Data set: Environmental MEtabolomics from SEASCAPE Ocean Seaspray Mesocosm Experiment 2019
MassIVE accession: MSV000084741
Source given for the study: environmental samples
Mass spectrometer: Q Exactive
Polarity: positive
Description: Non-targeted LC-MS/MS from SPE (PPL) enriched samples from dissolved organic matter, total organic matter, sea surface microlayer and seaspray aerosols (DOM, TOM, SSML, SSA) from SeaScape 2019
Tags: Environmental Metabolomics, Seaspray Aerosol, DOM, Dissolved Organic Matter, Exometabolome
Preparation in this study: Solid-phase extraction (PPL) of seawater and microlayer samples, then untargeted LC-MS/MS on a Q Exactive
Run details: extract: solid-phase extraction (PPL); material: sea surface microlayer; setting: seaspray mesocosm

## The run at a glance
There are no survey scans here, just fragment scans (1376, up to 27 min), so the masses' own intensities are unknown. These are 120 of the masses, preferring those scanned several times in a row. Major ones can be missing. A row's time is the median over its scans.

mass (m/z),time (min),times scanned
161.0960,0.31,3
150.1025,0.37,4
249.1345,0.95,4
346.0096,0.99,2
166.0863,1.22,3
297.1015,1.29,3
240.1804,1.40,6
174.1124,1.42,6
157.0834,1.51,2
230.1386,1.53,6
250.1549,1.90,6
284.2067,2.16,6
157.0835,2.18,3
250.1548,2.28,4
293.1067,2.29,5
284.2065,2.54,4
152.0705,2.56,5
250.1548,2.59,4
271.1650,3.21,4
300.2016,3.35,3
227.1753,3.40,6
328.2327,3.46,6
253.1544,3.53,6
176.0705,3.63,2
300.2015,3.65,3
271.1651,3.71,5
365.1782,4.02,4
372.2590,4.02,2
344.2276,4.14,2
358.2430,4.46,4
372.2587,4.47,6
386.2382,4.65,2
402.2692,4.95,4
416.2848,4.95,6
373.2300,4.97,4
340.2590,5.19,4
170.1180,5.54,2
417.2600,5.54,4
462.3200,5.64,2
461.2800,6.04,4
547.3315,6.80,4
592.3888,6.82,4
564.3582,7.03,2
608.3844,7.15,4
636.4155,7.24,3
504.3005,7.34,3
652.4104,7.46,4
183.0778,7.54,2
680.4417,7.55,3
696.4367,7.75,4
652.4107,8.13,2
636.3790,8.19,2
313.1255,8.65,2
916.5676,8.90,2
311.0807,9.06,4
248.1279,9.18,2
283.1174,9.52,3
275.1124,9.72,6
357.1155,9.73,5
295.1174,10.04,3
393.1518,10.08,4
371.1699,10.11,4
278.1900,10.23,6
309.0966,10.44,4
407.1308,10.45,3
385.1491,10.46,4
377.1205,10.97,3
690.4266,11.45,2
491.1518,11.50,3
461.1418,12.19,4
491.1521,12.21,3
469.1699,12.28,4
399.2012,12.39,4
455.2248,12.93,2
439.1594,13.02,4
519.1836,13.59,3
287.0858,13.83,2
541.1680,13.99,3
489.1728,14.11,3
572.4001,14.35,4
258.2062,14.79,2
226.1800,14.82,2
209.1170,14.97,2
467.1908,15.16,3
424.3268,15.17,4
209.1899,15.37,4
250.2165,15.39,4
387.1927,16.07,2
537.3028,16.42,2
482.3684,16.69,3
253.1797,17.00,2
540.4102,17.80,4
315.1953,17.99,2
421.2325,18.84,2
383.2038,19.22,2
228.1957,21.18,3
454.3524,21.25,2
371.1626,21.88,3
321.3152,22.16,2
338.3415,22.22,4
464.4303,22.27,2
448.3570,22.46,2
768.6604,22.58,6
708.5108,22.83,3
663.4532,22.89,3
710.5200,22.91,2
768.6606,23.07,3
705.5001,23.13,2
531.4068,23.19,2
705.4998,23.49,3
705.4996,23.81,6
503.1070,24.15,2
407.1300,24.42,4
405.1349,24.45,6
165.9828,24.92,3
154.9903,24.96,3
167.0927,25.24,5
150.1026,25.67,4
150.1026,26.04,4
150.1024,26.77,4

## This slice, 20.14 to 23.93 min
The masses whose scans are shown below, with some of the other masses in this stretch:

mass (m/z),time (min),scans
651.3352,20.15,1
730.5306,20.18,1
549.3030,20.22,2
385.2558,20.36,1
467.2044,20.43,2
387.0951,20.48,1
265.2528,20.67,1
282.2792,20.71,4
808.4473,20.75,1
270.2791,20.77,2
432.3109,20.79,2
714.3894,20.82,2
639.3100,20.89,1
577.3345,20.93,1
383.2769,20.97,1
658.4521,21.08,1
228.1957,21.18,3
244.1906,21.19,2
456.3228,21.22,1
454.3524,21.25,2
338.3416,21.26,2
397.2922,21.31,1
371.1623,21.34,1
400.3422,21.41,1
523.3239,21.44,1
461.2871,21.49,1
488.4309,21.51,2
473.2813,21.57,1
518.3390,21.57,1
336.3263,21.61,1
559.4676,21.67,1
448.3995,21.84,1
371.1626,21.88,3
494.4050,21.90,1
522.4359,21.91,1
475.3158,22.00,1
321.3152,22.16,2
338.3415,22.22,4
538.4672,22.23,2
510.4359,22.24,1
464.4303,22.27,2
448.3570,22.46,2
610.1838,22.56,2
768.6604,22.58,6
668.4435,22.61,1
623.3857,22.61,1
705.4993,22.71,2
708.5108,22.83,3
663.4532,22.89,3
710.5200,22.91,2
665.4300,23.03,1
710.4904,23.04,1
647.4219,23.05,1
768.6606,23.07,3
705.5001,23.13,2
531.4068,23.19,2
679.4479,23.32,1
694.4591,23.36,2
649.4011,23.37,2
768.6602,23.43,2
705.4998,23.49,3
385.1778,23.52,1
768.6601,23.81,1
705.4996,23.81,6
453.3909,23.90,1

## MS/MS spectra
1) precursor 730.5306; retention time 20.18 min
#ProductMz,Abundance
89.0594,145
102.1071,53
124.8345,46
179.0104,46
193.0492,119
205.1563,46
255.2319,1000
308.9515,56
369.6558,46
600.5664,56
Ion formula probably C36H76NO13+. Estimated probability 0.77.
Peaks: m/z 255.2319 C16H31O2+; m/z 193.0492 C10H9O4+; m/z 89.0594 C4H9O2+

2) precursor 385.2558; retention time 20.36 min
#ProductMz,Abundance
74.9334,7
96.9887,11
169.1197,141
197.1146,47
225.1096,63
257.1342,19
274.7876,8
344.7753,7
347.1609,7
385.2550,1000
Ion formula probably C19H38NaO6+. Estimated probability 0.70.
Peaks: m/z 385.2550 precursor; m/z 225.1096 C10H18NaO4+; m/z 197.1146 C9H18NaO3+; m/z 169.1197 C8H18NaO2+; m/z 96.9887 C2H2NaO3+

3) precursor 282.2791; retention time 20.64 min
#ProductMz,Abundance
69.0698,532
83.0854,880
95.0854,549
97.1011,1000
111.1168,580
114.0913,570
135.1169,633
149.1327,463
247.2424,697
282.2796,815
A weak lead: FA 18:1 amide, C18H35NO, [M+H]+. Estimated probability 0.52.
Peaks: m/z 282.2796 precursor; m/z 247.2424 C18H31+; m/z 149.1327 C11H17+; m/z 135.1169 C10H15+; m/z 114.0913 C6H12NO+; m/z 111.1168 C8H15+; m/z 97.1011 C7H13+; m/z 95.0854 C7H11+; m/z 83.0854 C6H11+; m/z 69.0698 C5H9+

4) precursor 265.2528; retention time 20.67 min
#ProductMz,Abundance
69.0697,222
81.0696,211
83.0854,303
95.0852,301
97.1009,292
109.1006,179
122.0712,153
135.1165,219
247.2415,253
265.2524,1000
Comes out with scan 3, and the two masses fit one molecule, C18H35NO, as [M+H]+ there and [M+H-NH3]+ here. So this ion is probably C18H33O+.
Peaks: m/z 265.2524 precursor; m/z 247.2415 C18H31+; m/z 135.1165 C10H15+; m/z 109.1006 C8H13+; m/z 97.1009 C7H13+; m/z 95.0852 C7H11+; m/z 83.0854 C6H11+; m/z 81.0696 C6H9+; m/z 69.0697 C5H9+

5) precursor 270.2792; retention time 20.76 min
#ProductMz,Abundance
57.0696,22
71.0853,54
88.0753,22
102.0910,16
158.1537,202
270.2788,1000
C17H36NO+; most likely C17H35NO as [M+H]+. No structure assigned. Estimated probability 0.95.
Peaks: m/z 270.2788 precursor; m/z 158.1537 C9H20NO+; m/z 102.0910 C5H12NO+; m/z 88.0753 C4H10NO+; m/z 71.0853 C5H11+; m/z 57.0696 C4H9+
Chance of each structure for C17H35NO [M+H]+: N,N-bis(2-ethylhexyl)formamide, CCCCC(CC)CN(C=O)CC(CC)CCCC 0.28; N,N-dioctylformamide, CCCCCCCCN(C=O)CCCCCCCC 0.06; N-octylnonanamide, CCCCCCCCNC(=O)CCCCCCCC 0.04; other 0.62

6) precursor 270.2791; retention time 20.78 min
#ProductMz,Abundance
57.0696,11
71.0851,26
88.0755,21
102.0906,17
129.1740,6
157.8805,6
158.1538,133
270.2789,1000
C17H36NO+; most likely C17H35NO as [M+H]+. No structure assigned. Estimated probability 0.93.
Peaks: m/z 270.2789 precursor; m/z 158.1538 C9H20NO+; m/z 102.0906 C5H12NO+; m/z 88.0755 C4H10NO+; m/z 71.0851 C5H11+; m/z 57.0696 C4H9+
Chance of each structure for C17H35NO [M+H]+: N,N-bis(2-ethylhexyl)formamide, CCCCC(CC)CN(C=O)CC(CC)CCCC 0.28; N,N-dioctylformamide, CCCCCCCCN(C=O)CCCCCCCC 0.06; N-octylnonanamide, CCCCCCCCNC(=O)CCCCCCCC 0.04; other 0.62

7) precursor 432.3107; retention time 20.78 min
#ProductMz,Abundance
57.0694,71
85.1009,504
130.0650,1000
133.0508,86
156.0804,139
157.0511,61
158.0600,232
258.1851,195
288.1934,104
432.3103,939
C26H42NO4+; most likely C26H41NO4 as [M+H]+. No structure assigned. Estimated probability 0.71.
Peaks: m/z 432.3103 precursor; m/z 258.1851 C17H24NO+; m/z 158.0600 C10H8NO+; m/z 156.0804 C11H10N+; m/z 130.0650 C9H8N+; m/z 85.1009 C6H13+; m/z 57.0694 C4H9+

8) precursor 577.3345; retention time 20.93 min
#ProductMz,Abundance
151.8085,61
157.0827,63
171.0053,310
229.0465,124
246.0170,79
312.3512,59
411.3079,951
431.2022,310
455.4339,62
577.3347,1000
Tentative formulas, best first: C30H50NaO9+, score 0.44.

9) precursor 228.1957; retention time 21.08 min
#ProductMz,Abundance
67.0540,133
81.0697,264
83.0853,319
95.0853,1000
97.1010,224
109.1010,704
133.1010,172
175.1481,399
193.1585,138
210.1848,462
Composition C13H26NO2+; not identified further. Estimated probability 1.00. Likely class: Fatty Acyls.
Peaks: m/z 210.1848 C13H24NO+; m/z 193.1585 C13H21O+; m/z 175.1481 C13H19+; m/z 133.1010 C10H13+; m/z 109.1010 C8H13+; m/z 97.1010 C7H13+; m/z 95.0853 C7H11+; m/z 83.0853 C6H11+; m/z 81.0697 C6H9+; m/z 67.0540 C5H7+

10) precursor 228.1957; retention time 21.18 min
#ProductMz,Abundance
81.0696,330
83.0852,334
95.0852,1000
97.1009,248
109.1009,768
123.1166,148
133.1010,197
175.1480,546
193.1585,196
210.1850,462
Composition C13H26NO2+; not identified further. Estimated probability 1.00. Likely class: Fatty Acyls.
Peaks: m/z 210.1850 C13H24NO+; m/z 193.1585 C13H21O+; m/z 175.1480 C13H19+; m/z 133.1010 C10H13+; m/z 123.1166 C9H15+; m/z 109.1009 C8H13+; m/z 97.1009 C7H13+; m/z 95.0852 C7H11+; m/z 83.0852 C6H11+; m/z 81.0696 C6H9+

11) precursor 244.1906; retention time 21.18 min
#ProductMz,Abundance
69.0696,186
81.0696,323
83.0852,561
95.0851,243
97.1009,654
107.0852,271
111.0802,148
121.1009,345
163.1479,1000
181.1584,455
Composition C13H26NO3+; not identified further. Estimated probability 1.00.
Peaks: m/z 181.1584 C12H21O+; m/z 163.1479 C12H19+; m/z 121.1009 C9H13+; m/z 111.0802 C7H11O+; m/z 107.0852 C8H11+; m/z 97.1009 C7H13+; m/z 95.0851 C7H11+; m/z 83.0852 C6H11+; m/z 81.0696 C6H9+; m/z 69.0696 C5H9+

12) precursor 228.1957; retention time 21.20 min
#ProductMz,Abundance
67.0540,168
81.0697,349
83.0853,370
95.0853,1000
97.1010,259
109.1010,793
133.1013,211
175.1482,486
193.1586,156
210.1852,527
Composition C13H26NO2+; not identified further. Estimated probability 1.00. Likely class: Fatty Acyls.
Peaks: m/z 210.1852 C13H24NO+; m/z 193.1586 C13H21O+; m/z 175.1482 C13H19+; m/z 133.1013 C10H13+; m/z 109.1010 C8H13+; m/z 97.1010 C7H13+; m/z 95.0853 C7H11+; m/z 83.0853 C6H11+; m/z 81.0697 C6H9+; m/z 67.0540 C5H7+

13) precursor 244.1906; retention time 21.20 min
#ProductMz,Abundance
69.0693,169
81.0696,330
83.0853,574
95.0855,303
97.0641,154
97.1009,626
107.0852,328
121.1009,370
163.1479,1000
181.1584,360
Composition C13H26NO3+; not identified further. Estimated probability 1.00.
Peaks: m/z 181.1584 C12H21O+; m/z 163.1479 C12H19+; m/z 121.1009 C9H13+; m/z 107.0852 C8H11+; m/z 97.1009 C7H13+; m/z 97.0641 C6H9O+; m/z 95.0855 C7H11+; m/z 83.0853 C6H11+; m/z 81.0696 C6H9+; m/z 69.0693 C5H9+

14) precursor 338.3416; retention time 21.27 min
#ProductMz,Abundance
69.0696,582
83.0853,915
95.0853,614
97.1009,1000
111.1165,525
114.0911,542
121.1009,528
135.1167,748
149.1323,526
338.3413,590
FA 22:1 amide, C22H43NO, [M+H]+ (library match). The chain is known only by its carbons and double bonds. Belongs to fatty acid amide.
Peaks: m/z 338.3413 precursor; m/z 149.1323 C11H17+; m/z 135.1167 C10H15+; m/z 121.1009 C9H13+; m/z 114.0911 C6H12NO+; m/z 111.1165 C8H15+; m/z 97.1009 C7H13+; m/z 95.0853 C7H11+; m/z 83.0853 C6H11+; m/z 69.0696 C5H9+

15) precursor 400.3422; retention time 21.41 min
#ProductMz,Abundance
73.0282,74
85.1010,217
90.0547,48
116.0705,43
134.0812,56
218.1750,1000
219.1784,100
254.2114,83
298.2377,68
Composition C23H46NO4+; not identified further. Estimated probability 1.00. Likely class: Carboxylic acids and derivatives.
Peaks: m/z 298.2377 C17H32NO3+; m/z 254.2114 C15H28NO2+; m/z 218.1750 C11H24NO3+; m/z 134.0812 C5H12NO3+; m/z 116.0705 C5H10NO2+; m/z 90.0547 C3H8NO2+; m/z 85.1010 C6H13+; m/z 73.0282 C3H5O2+

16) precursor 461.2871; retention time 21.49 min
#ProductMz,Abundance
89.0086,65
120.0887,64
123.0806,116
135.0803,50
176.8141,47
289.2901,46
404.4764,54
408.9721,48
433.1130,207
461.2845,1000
Fragments with one fitting formula: 135.0803 C9H11O+, 123.0806 C8H11O+.

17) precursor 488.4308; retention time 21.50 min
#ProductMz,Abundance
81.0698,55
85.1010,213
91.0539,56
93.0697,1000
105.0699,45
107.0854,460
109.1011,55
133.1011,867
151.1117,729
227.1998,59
Ion C28H58NO5+; neutral C28H54O5, RDBE 2; structure open.
Peaks: m/z 227.1998 C14H27O2+; m/z 151.1117 C10H15O+; m/z 133.1011 C10H13+; m/z 109.1011 C8H13+; m/z 107.0854 C8H11+; m/z 105.0699 C8H9+; m/z 93.0697 C7H9+; m/z 91.0539 C7H7+; m/z 85.1010 C6H13+; m/z 81.0698 C6H9+

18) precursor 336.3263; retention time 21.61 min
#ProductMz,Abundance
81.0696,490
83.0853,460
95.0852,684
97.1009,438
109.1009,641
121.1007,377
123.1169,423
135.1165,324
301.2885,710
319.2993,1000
C22H42NO+; most likely C22H41NO as [M+H]+. No structure assigned. Estimated probability 0.93.
Peaks: m/z 319.2993 C22H39O+; m/z 301.2885 C22H37+; m/z 135.1165 C10H15+; m/z 123.1169 C9H15+; m/z 121.1007 C9H13+; m/z 109.1009 C8H13+; m/z 97.1009 C7H13+; m/z 95.0852 C7H11+; m/z 83.0853 C6H11+; m/z 81.0696 C6H9+

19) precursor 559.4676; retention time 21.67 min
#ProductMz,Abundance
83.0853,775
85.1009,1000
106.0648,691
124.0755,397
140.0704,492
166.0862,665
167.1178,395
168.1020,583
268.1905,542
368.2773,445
Tentative formulas, best first: C31H63N2O6+, score 0.50. Under C31H63N2O6+: assigned product ions: 268.1905 C15H26NO3+, 168.1020 C9H14NO2+, 167.1178 C9H15N2O+, 166.0862 C9H12NO2+, 140.0704 C7H10NO2+, 124.0755 C7H10NO+, 106.0648 C7H8N+, 85.1009 C6H13+, 83.0853 C6H11+.

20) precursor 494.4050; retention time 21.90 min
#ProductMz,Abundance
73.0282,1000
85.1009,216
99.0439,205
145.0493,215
Ion formula probably C26H56NO7+. Estimated probability 0.53.
Peaks: m/z 145.0493 C6H9O4+; m/z 99.0439 C5H7O2+; m/z 85.1009 C6H13+; m/z 73.0282 C3H5O2+
Chance of each structure for C26H52O7 [M+NH4]+: [(2S,3S,4S,5S)-2,3,4,5,6-pentahydroxyhexyl] icosanoate, CCCCCCCCCCCCCCCCCCCC(=O)OCC(O)C(O)C(O)C(O)CO 0.17; CCCCCCCCCCCCCCCCOCCOCCOCCC(=O)OCC(O)CO 0.03; other 0.80

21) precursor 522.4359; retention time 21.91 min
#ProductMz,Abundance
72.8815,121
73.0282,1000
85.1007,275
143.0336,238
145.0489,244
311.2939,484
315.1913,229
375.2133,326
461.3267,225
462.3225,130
Ion formula probably C28H60NO7+.

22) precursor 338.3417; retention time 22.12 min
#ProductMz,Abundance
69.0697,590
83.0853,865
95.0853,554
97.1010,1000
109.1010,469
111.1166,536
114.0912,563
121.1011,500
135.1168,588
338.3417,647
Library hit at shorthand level: FA 22:1 amide | C22H43NO | [M+H]+. (fatty acid amide).
Peaks: m/z 338.3417 precursor; m/z 135.1168 C10H15+; m/z 121.1011 C9H13+; m/z 114.0912 C6H12NO+; m/z 111.1166 C8H15+; m/z 109.1010 C8H13+; m/z 97.1010 C7H13+; m/z 95.0853 C7H11+; m/z 83.0853 C6H11+; m/z 69.0697 C5H9+

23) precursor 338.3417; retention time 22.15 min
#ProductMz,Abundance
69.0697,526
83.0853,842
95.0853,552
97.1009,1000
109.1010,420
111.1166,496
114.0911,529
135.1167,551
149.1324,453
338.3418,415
C22H43NO, seen as [M+H]+: FA 22:1 amide. The chain is known only by its carbons and double bonds. Class: fatty acid amide.
Peaks: m/z 338.3418 precursor; m/z 149.1324 C11H17+; m/z 135.1167 C10H15+; m/z 114.0911 C6H12NO+; m/z 111.1166 C8H15+; m/z 109.1010 C8H13+; m/z 97.1009 C7H13+; m/z 95.0853 C7H11+; m/z 83.0853 C6H11+; m/z 69.0697 C5H9+

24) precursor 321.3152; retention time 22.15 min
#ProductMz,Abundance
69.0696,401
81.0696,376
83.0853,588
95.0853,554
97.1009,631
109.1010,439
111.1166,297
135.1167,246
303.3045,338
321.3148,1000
Appears at about the same time as scan 22, and together they fit one molecule, C22H43NO, as [M+H]+ there and [M+H-NH3]+ here. That would make the ion C22H41O+.
Peaks: m/z 321.3148 precursor; m/z 303.3045 C22H39+; m/z 135.1167 C10H15+; m/z 111.1166 C8H15+; m/z 109.1010 C8H13+; m/z 97.1009 C7H13+; m/z 95.0853 C7H11+; m/z 83.0853 C6H11+; m/z 81.0696 C6H9+; m/z 69.0696 C5H9+

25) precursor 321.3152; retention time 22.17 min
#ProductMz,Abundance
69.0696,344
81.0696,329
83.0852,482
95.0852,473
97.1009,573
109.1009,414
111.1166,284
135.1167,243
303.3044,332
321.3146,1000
Elutes with scan 22, and together they fit one molecule, C22H43NO, as [M+H]+ there and [M+H-NH3]+ here. That would make the ion C22H41O+.
Peaks: m/z 321.3146 precursor; m/z 303.3044 C22H39+; m/z 135.1167 C10H15+; m/z 111.1166 C8H15+; m/z 109.1009 C8H13+; m/z 97.1009 C7H13+; m/z 95.0852 C7H11+; m/z 83.0852 C6H11+; m/z 81.0696 C6H9+; m/z 69.0696 C5H9+

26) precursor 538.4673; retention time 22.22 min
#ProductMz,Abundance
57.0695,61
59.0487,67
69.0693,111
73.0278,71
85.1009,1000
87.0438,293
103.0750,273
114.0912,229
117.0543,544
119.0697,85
Fragments with one fitting formula: 119.0697 C5H11O3+, 117.0543 C5H9O3+, 114.0912 C6H12NO+, 103.0750 C5H11O2+, 87.0438 C4H7O2+, 85.1009 C6H13+, 73.0278 C3H5O2+, 69.0693 C5H9+, 59.0487 C3H7O+, 57.0695 C4H9+.

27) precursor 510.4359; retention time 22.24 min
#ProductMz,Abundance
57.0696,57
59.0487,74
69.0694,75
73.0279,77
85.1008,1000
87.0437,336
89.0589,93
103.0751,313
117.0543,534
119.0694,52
Ion formula probably C27H60NO7+. The call may need more than this one scan. Estimated probability 0.63.
Peaks: m/z 119.0694 C5H11O3+; m/z 117.0543 C5H9O3+; m/z 103.0751 C5H11O2+; m/z 87.0437 C4H7O2+; m/z 85.1008 C6H13+; m/z 73.0279 C3H5O2+; m/z 69.0694 C5H9+; m/z 59.0487 C3H7O+; m/z 57.0696 C4H9+
Chance of each structure for C27H56O7 [M+NH4]+: CCCCCCCCCCCCCCCOCCOCCOCCOCCOCCOCCO 0.35; other 0.65

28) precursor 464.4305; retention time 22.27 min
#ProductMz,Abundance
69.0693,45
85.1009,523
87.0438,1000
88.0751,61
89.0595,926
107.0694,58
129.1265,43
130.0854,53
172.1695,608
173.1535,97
Fragments with one fitting formula: 173.1535 C10H21O2+, 172.1695 C10H22NO+, 89.0595 C4H9O2+, 88.0751 C4H10NO+, 87.0438 C4H7O2+, 85.1009 C6H13+. Commonly read as 89.0595 (polyethylene glycol unit), though other structures fit.

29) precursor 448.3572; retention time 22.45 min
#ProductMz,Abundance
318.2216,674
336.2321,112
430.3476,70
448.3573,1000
Composition C31H46NO+; not identified further. Estimated probability 0.97.
Peaks: m/z 448.3573 precursor; m/z 430.3476 C31H44N+; m/z 336.2321 C23H30NO+; m/z 318.2216 C23H28N+

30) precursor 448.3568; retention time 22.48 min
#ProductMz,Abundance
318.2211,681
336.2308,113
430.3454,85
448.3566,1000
Neutral losses: H2O to 430.3454. Tentative formulas, best first: C31H46NO+, score 0.91. Top candidate: [M+H]+ of C31H45NO. Under C31H46NO+: fragments: 430.3454 C31H44N+, 336.2308 C23H30NO+, 318.2211 C23H28N+.

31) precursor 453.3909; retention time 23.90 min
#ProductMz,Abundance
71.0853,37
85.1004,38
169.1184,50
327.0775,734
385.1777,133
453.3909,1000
Fragments with one fitting formula: 85.1004 C6H13+, 71.0853 C5H11+.

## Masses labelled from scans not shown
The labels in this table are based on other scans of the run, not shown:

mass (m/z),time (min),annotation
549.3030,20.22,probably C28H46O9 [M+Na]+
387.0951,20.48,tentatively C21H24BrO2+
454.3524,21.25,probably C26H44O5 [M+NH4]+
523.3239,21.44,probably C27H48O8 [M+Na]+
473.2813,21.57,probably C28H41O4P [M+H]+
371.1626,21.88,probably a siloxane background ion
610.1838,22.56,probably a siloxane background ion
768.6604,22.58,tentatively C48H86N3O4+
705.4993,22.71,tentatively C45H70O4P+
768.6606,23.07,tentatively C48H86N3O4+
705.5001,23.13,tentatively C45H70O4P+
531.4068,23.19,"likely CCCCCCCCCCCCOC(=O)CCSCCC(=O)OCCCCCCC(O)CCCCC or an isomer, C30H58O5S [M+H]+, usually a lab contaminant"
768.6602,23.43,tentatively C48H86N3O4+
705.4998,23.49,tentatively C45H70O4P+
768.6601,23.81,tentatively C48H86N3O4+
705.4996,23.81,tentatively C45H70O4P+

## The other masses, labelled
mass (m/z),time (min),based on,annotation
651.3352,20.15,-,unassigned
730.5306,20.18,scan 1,tentatively C36H76NO13+
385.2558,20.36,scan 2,tentatively C19H38NaO6+
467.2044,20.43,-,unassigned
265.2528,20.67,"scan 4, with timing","probably [M+H-NH3]+ of the molecule that gives 282.2792 (tentatively FA 18:1 amide), usually a lab contaminant"
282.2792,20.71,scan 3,"tentatively FA 18:1 amide, C18H35NO [M+H]+, usually a lab contaminant"
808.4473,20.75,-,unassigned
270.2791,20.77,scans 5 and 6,probably C17H35NO [M+H]+
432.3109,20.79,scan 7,probably C26H41NO4 [M+H]+
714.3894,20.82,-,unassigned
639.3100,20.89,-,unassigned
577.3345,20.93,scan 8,unassigned
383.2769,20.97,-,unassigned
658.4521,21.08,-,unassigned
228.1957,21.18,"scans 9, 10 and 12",C13H26NO2+
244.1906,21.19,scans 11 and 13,C13H26NO3+
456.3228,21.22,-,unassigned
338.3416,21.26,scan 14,"putatively FA 22:1 amide, C22H43NO [M+H]+, usually a lab contaminant"
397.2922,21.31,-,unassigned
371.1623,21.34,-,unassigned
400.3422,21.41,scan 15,C23H46NO4+
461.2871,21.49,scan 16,unassigned
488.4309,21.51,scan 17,C28H58NO5+
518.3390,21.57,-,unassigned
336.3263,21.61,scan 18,probably C22H41NO [M+H]+
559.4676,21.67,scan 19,unassigned
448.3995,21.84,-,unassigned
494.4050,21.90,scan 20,tentatively C26H56NO7+
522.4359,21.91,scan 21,tentatively C28H60NO7+
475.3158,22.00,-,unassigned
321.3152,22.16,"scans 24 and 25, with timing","probably [M+H-NH3]+ of the molecule that gives 338.3415 (putatively FA 22:1 amide), usually a lab contaminant"
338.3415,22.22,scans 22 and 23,"putatively FA 22:1 amide, C22H43NO [M+H]+, usually a lab contaminant"
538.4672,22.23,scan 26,unassigned
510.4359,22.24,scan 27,tentatively C27H60NO7+
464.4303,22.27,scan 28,unassigned
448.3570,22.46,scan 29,C31H46NO+
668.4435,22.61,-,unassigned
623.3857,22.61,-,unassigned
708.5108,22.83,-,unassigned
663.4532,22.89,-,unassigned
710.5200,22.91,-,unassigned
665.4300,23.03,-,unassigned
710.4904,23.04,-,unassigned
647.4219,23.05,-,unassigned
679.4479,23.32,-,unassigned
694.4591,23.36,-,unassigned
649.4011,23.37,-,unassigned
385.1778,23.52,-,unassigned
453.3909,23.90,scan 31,unassigned

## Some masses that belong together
- At 20.71 min, 2 masses probably come from one molecule, tentatively FA 18:1 amide (C18H35NO), usually a lab contaminant: 282.2792 [M+H]+ and 265.2528 [M+H-NH3]+.
- At 22.22 min, 2 masses probably come from one molecule, putatively FA 22:1 amide (C22H43NO), usually a lab contaminant: 338.3415 [M+H]+ and 321.3152 [M+H-NH3]+.